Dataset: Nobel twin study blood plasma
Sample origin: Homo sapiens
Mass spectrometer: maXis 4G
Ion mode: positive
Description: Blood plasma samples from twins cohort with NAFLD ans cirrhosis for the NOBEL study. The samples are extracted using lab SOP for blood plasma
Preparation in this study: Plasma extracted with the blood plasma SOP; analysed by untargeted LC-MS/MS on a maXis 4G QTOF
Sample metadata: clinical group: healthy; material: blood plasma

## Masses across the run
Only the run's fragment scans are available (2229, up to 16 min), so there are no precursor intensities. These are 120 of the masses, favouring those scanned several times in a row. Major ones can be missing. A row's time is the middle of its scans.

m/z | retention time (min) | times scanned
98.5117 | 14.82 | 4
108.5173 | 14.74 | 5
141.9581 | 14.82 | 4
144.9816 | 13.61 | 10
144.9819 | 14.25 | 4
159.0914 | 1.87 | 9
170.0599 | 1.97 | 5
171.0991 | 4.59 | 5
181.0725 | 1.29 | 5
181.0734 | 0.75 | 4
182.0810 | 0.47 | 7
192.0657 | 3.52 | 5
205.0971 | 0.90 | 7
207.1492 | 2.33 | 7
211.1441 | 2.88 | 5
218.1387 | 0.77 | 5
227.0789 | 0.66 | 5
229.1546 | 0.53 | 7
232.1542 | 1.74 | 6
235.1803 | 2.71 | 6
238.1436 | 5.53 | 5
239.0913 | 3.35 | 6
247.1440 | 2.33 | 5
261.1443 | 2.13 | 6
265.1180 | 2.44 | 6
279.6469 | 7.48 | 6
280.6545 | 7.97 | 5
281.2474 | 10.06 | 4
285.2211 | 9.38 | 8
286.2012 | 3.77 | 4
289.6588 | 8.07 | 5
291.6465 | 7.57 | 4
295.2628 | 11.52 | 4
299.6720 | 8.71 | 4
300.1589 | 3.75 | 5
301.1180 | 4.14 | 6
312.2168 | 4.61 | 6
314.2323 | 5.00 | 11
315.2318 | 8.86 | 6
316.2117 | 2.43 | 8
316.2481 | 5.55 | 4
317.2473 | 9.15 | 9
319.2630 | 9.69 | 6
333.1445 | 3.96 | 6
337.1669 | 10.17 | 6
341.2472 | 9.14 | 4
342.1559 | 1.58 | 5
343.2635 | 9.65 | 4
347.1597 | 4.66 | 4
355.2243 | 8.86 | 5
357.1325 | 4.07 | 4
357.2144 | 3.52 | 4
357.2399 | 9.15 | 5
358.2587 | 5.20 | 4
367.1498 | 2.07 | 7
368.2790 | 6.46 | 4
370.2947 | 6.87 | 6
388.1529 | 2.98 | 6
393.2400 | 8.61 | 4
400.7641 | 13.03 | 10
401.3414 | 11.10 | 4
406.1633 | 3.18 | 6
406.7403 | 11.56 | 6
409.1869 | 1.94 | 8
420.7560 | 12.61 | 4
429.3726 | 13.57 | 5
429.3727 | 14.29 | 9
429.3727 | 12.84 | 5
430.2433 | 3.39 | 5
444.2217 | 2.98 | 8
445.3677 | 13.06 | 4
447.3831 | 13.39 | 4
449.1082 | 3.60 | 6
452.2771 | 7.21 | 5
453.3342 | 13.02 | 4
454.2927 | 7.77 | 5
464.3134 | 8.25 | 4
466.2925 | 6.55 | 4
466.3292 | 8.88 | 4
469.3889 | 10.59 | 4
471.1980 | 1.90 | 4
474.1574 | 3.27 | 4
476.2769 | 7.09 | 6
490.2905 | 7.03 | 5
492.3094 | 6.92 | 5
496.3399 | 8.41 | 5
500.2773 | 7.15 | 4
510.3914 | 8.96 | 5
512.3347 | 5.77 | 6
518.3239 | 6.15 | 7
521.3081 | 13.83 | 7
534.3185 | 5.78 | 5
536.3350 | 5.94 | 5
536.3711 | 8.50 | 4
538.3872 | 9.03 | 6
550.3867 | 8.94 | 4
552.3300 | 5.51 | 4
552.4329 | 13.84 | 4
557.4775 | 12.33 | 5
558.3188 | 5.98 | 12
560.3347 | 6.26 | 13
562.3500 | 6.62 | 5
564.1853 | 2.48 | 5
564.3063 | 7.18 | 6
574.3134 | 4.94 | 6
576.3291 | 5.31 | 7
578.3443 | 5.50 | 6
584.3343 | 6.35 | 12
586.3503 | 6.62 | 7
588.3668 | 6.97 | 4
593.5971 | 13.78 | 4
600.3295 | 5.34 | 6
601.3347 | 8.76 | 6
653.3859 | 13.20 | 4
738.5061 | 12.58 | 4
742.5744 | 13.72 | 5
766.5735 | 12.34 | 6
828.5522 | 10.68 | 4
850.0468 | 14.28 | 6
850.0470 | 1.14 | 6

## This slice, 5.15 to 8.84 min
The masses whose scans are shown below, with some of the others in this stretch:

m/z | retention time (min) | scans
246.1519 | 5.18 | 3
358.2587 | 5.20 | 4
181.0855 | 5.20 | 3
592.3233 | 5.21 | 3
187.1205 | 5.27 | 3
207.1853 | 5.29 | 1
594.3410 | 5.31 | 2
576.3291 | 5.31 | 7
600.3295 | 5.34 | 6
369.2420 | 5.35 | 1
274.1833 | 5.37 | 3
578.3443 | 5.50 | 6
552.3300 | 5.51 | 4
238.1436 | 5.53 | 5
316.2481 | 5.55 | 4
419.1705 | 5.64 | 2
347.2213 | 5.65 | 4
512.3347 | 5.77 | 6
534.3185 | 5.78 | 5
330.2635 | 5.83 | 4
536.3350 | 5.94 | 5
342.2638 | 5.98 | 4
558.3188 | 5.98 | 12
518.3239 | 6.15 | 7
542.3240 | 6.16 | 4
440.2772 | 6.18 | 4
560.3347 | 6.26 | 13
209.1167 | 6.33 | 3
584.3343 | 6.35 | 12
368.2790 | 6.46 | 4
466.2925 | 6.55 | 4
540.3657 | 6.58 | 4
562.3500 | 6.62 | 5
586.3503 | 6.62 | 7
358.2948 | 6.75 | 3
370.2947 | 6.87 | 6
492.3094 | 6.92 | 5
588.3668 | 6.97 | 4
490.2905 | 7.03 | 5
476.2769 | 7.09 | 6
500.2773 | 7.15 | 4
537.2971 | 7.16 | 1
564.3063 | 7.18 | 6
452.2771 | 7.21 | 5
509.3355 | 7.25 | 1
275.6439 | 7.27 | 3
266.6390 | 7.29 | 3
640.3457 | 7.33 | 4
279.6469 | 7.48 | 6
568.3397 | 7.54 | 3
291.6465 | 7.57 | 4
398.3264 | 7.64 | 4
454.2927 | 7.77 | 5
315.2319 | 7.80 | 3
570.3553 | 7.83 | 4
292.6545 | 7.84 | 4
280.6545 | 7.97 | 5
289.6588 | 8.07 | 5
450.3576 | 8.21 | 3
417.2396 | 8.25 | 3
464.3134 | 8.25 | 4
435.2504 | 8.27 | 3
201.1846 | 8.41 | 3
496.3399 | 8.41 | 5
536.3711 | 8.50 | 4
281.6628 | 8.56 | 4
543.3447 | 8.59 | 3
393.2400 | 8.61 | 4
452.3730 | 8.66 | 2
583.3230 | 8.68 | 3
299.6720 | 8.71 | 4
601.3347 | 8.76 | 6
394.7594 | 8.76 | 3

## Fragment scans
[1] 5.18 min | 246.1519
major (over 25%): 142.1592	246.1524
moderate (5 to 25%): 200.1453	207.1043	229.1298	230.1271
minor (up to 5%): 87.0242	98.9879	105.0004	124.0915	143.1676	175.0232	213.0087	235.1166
Best ion formula, uncertain: C12H24NO2S+.

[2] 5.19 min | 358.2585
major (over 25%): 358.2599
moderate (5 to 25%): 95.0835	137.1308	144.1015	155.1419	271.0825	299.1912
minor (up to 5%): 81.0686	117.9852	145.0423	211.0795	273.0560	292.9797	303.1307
Best ion formula, uncertain: C19H36NO5+.

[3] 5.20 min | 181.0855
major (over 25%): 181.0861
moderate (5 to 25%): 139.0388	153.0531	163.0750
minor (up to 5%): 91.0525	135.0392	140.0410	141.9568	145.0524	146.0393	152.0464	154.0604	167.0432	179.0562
Composition C10H13O3+; not identified further. This scan alone may not settle the call.

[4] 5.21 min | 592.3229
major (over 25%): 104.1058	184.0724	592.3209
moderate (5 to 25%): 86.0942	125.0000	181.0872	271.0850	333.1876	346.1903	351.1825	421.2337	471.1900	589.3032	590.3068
Likely formula C28H50NO10P ([M+H]+, ion C28H51NO10P+). This scan alone may not settle the call. Confidence 0.89.
Chance of each structure for C28H50NO10P [M+H]+: 2-(prostaglandin E2)-glycero-3-phosphocholine, CCCCCC(O)C=CC1C(O)CC(=O)C1CC=CCCCC(=O)OC(CO)COP(=O)([O-])OCC[N+](C)(C)C: 0.22; 2-(prostaglandin H2)-glycero-3-phosphocholine, CCCCCC(O)C=CC1C2CC(OO2)C1CC=CCCCC(=O)OC(CO)COP(=O)([O-])OCC[N+](C)(C)C: 0.21; none of these: 0.57
Annotated peaks: 592.3209 precursor; 421.2337 C20H38O7P+; 184.0724 C5H15NO4P+; 125.0000 C2H6O4P+; 104.1058 C5H14NO+

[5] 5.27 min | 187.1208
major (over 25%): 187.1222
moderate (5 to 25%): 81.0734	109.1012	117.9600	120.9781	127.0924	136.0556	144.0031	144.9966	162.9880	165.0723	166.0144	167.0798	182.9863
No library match. No formula scored well. Low-mass fragments fit 109.1012 C8H13+.

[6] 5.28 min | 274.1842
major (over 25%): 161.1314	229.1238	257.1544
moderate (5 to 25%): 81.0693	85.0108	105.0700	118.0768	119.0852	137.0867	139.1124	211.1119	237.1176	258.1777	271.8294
Best ion formula, uncertain: C14H28NO2S+. This scan alone may not settle the call.

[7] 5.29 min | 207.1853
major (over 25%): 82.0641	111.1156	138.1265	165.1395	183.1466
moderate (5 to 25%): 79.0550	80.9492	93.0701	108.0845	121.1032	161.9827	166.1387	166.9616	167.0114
Composition C13H23N2+; not identified further. This scan alone may not settle the call. Confidence 0.97.
Annotated peaks: 138.1265 C9H16N+ loss of C4H7N; 111.1156 C8H15+ loss of C5H8N2; 93.0701 C7H9+; 82.0641 C5H8N+; 79.0550 C6H7+

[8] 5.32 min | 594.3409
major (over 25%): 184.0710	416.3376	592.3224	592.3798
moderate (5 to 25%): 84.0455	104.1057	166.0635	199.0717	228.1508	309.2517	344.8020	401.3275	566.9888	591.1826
Best ion formula, uncertain: C28H53NO10P+. This scan alone may not settle the call.

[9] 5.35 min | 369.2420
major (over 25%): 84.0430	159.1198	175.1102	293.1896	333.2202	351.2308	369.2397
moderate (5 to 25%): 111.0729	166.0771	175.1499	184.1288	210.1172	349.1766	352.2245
Best ion formula, uncertain: C24H33O3+. Much of the strong signal is not assigned to this ion.

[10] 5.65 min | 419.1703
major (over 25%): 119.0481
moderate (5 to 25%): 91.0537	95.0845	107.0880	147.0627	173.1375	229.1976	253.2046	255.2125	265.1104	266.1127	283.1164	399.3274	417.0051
Likely formula C22H26O8 ([M+H]+, ion C22H27O8+). This scan alone may not settle the call. Confidence 0.85.
Annotated peaks: 283.1164 C14H19O6+; 119.0481 C8H7O+; 95.0845 C7H11+; 91.0537 C7H7+

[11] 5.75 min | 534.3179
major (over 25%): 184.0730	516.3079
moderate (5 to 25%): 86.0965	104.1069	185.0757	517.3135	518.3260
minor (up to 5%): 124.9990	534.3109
Lipid PC 18:2 (C26H48NO8P, [M+H]+); chains and positions are not fixed. Confidence 0.91.
Annotated peaks: 516.3079 C26H47NO7P+ loss of H2O; 184.0730 C5H15NO4P+; 124.9990 C2H6O4P+; 104.1069 C5H14NO+; 86.0965 C5H12N+

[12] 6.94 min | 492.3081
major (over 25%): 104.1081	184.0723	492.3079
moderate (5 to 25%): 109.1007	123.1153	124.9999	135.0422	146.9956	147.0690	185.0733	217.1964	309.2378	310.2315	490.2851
Lipid: LPC 16:2 (C24H46NO7P, [M+H]+).
Annotated peaks: 492.3079 precursor; 184.0723 C5H15NO4P+; 124.9999 C2H6O4P+; 109.1007 C8H13+

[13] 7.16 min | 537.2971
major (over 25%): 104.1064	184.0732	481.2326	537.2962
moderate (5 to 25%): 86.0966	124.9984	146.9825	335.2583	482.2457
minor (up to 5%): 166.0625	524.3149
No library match. No formula scored well. Losses from the precursor: C4H8 to 481.2326. Low-mass fragments fit 104.1064 C5H14NO+, 86.0966 C5H12N+. Commonly read as 104.1064 (choline), though other structures fit.

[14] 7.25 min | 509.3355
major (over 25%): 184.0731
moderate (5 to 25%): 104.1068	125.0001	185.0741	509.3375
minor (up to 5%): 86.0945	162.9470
Composition C24H50N2O7P+; not identified further. Confidence 0.95.
Chance of each structure for C24H49N2O7P [M+H]+: CCCCCCCCCCCCCCCC(=O)NC(COP(=O)([O-])OCC[N+](C)(C)C)C(=O)O: 0.14; none of these: 0.86
Annotated peaks: 509.3375 precursor; 184.0731 C5H15NO4P+; 125.0001 C2H6O4P+; 104.1068 C5H14NO+

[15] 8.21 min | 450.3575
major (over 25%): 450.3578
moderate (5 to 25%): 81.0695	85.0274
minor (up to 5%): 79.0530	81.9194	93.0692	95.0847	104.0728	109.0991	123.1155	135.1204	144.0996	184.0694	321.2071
Composition C27H48NO4+; not identified further. Confidence 0.98.
Annotated peaks: 450.3578 precursor; 95.0847 C7H11+; 93.0692 C7H9+; 85.0274 C4H5O2+; 81.0695 C6H9+

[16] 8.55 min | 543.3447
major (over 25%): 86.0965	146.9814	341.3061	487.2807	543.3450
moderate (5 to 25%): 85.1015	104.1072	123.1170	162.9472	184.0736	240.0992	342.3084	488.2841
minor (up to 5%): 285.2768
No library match. No formula scored well. Losses from the precursor: C4H8 to 487.2807. Low-mass fragments fit 123.1170 C9H15+, 86.0965 C5H12N+.

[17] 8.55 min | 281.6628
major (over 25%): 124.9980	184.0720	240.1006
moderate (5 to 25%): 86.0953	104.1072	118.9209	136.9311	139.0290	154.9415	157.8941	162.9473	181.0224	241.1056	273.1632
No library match. No formula scored well.

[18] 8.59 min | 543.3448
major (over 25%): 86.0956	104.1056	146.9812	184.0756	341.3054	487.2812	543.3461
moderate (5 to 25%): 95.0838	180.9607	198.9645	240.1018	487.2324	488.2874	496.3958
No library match. No formula scored well. Losses from the precursor: C4H8 to 487.2812.

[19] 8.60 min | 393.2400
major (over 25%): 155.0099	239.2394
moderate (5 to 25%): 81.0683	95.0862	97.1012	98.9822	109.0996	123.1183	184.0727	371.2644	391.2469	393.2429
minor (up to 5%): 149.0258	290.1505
Best ion formula, uncertain: C19H38O6P+. This scan alone may not settle the call. Confidence 0.83.
Annotated peaks: 393.2429 precursor; 155.0099 C3H8O5P+; 97.1012 C7H13+; 95.0862 C7H11+

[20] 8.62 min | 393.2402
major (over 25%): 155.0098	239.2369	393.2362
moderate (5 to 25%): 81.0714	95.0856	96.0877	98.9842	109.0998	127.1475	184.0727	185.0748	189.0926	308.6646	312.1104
Best ion formula, uncertain: C19H38O6P+. Confidence 0.66.
Annotated peaks: 393.2362 precursor; 239.2369 C16H31O+; 155.0098 C3H8O5P+; 127.1475 C9H19+; 98.9842 H4O4P+; 95.0856 C7H11+

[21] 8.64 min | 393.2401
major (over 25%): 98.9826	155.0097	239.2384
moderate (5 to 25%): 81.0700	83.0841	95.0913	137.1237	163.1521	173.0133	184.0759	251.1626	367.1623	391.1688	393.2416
Best ion formula, uncertain: C19H38O6P+. This scan alone may not settle the call.

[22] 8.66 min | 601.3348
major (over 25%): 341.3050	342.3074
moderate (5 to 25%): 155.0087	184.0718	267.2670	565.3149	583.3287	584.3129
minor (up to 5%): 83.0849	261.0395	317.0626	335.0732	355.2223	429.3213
Probably LPI 18:0, C27H53O12P, as [M+H]+. Confidence 0.75.
Annotated peaks: 341.3050 C21H41O3+; 335.0732 C9H20O11P+; 267.2670 C18H35O+; 261.0395 C13H9O6+

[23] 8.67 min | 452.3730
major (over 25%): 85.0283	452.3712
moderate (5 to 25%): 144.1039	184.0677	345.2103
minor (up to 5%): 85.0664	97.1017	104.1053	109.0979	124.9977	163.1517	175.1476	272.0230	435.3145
Best ion formula, uncertain: C27H50NO4+. Confidence 0.87. Class: Fatty Acyls.
Annotated peaks: 452.3712 precursor; 175.1476 C13H19+; 97.1017 C7H13+; 85.0283 C4H5O2+

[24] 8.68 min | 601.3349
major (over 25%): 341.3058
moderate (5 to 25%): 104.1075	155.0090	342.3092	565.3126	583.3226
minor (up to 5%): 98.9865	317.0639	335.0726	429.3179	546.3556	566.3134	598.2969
Composition C27H54O12P+; not identified further. This scan alone may not settle the call.

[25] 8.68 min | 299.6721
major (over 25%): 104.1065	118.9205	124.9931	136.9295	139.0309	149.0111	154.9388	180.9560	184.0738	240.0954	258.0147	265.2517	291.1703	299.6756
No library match. No formula scored well.

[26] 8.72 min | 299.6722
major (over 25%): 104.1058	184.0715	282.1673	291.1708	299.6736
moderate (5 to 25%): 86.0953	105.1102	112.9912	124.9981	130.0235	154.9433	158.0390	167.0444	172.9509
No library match. No formula scored well.

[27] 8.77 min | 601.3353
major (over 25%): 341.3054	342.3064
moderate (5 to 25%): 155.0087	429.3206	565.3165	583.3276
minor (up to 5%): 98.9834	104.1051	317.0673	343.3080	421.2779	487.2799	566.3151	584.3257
Best ion formula, uncertain: C27H54O12P+. This scan alone may not settle the call.

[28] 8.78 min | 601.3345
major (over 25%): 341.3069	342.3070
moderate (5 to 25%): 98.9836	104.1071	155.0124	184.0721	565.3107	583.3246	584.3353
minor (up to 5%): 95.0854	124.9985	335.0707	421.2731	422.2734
Composition C27H54O12P+; not identified further. This scan alone may not settle the call.

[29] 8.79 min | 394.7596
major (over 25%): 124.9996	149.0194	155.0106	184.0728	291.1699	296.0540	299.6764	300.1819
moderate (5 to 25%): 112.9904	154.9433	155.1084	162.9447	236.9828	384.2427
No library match. No formula scored well.

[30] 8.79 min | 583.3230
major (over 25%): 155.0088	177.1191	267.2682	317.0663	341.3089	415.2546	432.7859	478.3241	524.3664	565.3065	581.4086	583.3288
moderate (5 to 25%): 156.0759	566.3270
Best ion formula, uncertain: C32H48NaO8+. This scan alone may not settle the call.

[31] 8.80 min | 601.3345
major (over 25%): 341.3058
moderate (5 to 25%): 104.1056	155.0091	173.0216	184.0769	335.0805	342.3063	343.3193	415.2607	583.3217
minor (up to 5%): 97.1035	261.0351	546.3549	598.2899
Composition C27H54O12P+; not identified further.

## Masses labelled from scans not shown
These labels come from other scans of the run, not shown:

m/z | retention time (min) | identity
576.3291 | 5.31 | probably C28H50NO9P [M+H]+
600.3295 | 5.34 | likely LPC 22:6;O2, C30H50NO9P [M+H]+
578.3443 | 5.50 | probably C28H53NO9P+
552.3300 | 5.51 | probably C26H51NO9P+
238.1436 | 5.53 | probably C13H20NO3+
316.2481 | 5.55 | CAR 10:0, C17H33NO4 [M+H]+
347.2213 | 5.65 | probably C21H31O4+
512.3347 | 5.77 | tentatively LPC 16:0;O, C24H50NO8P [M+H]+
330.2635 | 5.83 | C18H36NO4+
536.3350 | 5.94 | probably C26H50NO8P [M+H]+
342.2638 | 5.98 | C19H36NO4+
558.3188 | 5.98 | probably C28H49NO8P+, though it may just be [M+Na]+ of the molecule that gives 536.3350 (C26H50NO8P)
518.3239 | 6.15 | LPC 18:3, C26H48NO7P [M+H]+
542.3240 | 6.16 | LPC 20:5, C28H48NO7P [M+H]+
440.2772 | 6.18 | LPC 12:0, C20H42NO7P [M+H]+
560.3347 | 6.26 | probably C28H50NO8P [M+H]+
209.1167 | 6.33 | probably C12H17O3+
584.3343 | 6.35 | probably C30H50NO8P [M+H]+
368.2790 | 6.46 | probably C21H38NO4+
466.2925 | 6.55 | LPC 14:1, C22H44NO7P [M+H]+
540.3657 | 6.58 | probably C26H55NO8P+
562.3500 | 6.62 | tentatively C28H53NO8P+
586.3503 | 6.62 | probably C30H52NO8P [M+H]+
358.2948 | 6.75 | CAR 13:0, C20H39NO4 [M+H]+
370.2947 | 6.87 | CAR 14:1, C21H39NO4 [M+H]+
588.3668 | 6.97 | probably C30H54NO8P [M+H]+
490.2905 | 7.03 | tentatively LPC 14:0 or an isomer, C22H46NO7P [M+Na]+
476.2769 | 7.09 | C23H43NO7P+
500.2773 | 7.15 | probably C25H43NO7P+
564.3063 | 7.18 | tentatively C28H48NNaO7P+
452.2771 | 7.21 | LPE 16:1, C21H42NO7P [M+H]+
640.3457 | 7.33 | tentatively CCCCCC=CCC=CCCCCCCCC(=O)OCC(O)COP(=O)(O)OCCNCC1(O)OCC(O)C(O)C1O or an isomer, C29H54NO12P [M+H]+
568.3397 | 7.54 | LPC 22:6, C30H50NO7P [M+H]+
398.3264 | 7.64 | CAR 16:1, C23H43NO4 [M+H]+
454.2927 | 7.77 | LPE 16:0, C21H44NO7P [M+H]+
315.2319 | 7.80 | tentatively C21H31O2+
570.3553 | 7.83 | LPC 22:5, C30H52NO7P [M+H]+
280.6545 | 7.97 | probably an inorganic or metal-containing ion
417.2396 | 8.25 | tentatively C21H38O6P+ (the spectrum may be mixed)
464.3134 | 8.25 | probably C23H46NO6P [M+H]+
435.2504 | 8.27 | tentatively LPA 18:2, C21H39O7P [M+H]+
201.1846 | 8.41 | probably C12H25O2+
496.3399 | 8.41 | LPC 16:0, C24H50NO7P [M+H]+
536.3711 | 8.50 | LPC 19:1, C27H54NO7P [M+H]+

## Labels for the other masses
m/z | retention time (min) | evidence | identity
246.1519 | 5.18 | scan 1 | tentatively C12H24NO2S+
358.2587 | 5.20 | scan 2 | tentatively C19H36NO5+
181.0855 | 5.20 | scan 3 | probably C10H13O3+
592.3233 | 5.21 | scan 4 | probably C28H50NO10P [M+H]+
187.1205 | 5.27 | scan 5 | unknown
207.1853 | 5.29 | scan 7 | probably C13H23N2+
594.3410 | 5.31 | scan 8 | tentatively C28H53NO10P+
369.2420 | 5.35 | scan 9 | tentatively C24H33O3+ (the spectrum may be mixed)
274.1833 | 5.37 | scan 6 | tentatively C14H28NO2S+
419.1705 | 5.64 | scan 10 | probably C22H26O8 [M+H]+
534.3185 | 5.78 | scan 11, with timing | PC 18:2, C26H48NO8P [M+H]+, though it may just be [M+Na]+ of the molecule that gives 512.3347 (tentatively LPC 16:0;O)
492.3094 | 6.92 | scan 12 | LPC 16:2, C24H46NO7P [M+H]+
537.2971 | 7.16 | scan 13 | unknown
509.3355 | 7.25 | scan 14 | C24H50N2O7P+
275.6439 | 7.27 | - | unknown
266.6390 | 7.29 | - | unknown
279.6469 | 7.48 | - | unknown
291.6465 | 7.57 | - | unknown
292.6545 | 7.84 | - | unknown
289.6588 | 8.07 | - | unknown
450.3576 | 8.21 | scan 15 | C27H48NO4+
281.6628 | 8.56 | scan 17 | unknown
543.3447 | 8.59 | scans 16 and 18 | unknown
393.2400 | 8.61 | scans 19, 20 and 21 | tentatively C19H38O6P+
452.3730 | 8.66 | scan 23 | tentatively C27H50NO4+
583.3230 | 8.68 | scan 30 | tentatively C32H48NaO8+
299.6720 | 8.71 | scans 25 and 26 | unknown
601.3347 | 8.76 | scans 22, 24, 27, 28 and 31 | likely LPI 18:0, C27H53O12P [M+H]+
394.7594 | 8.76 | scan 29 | unknown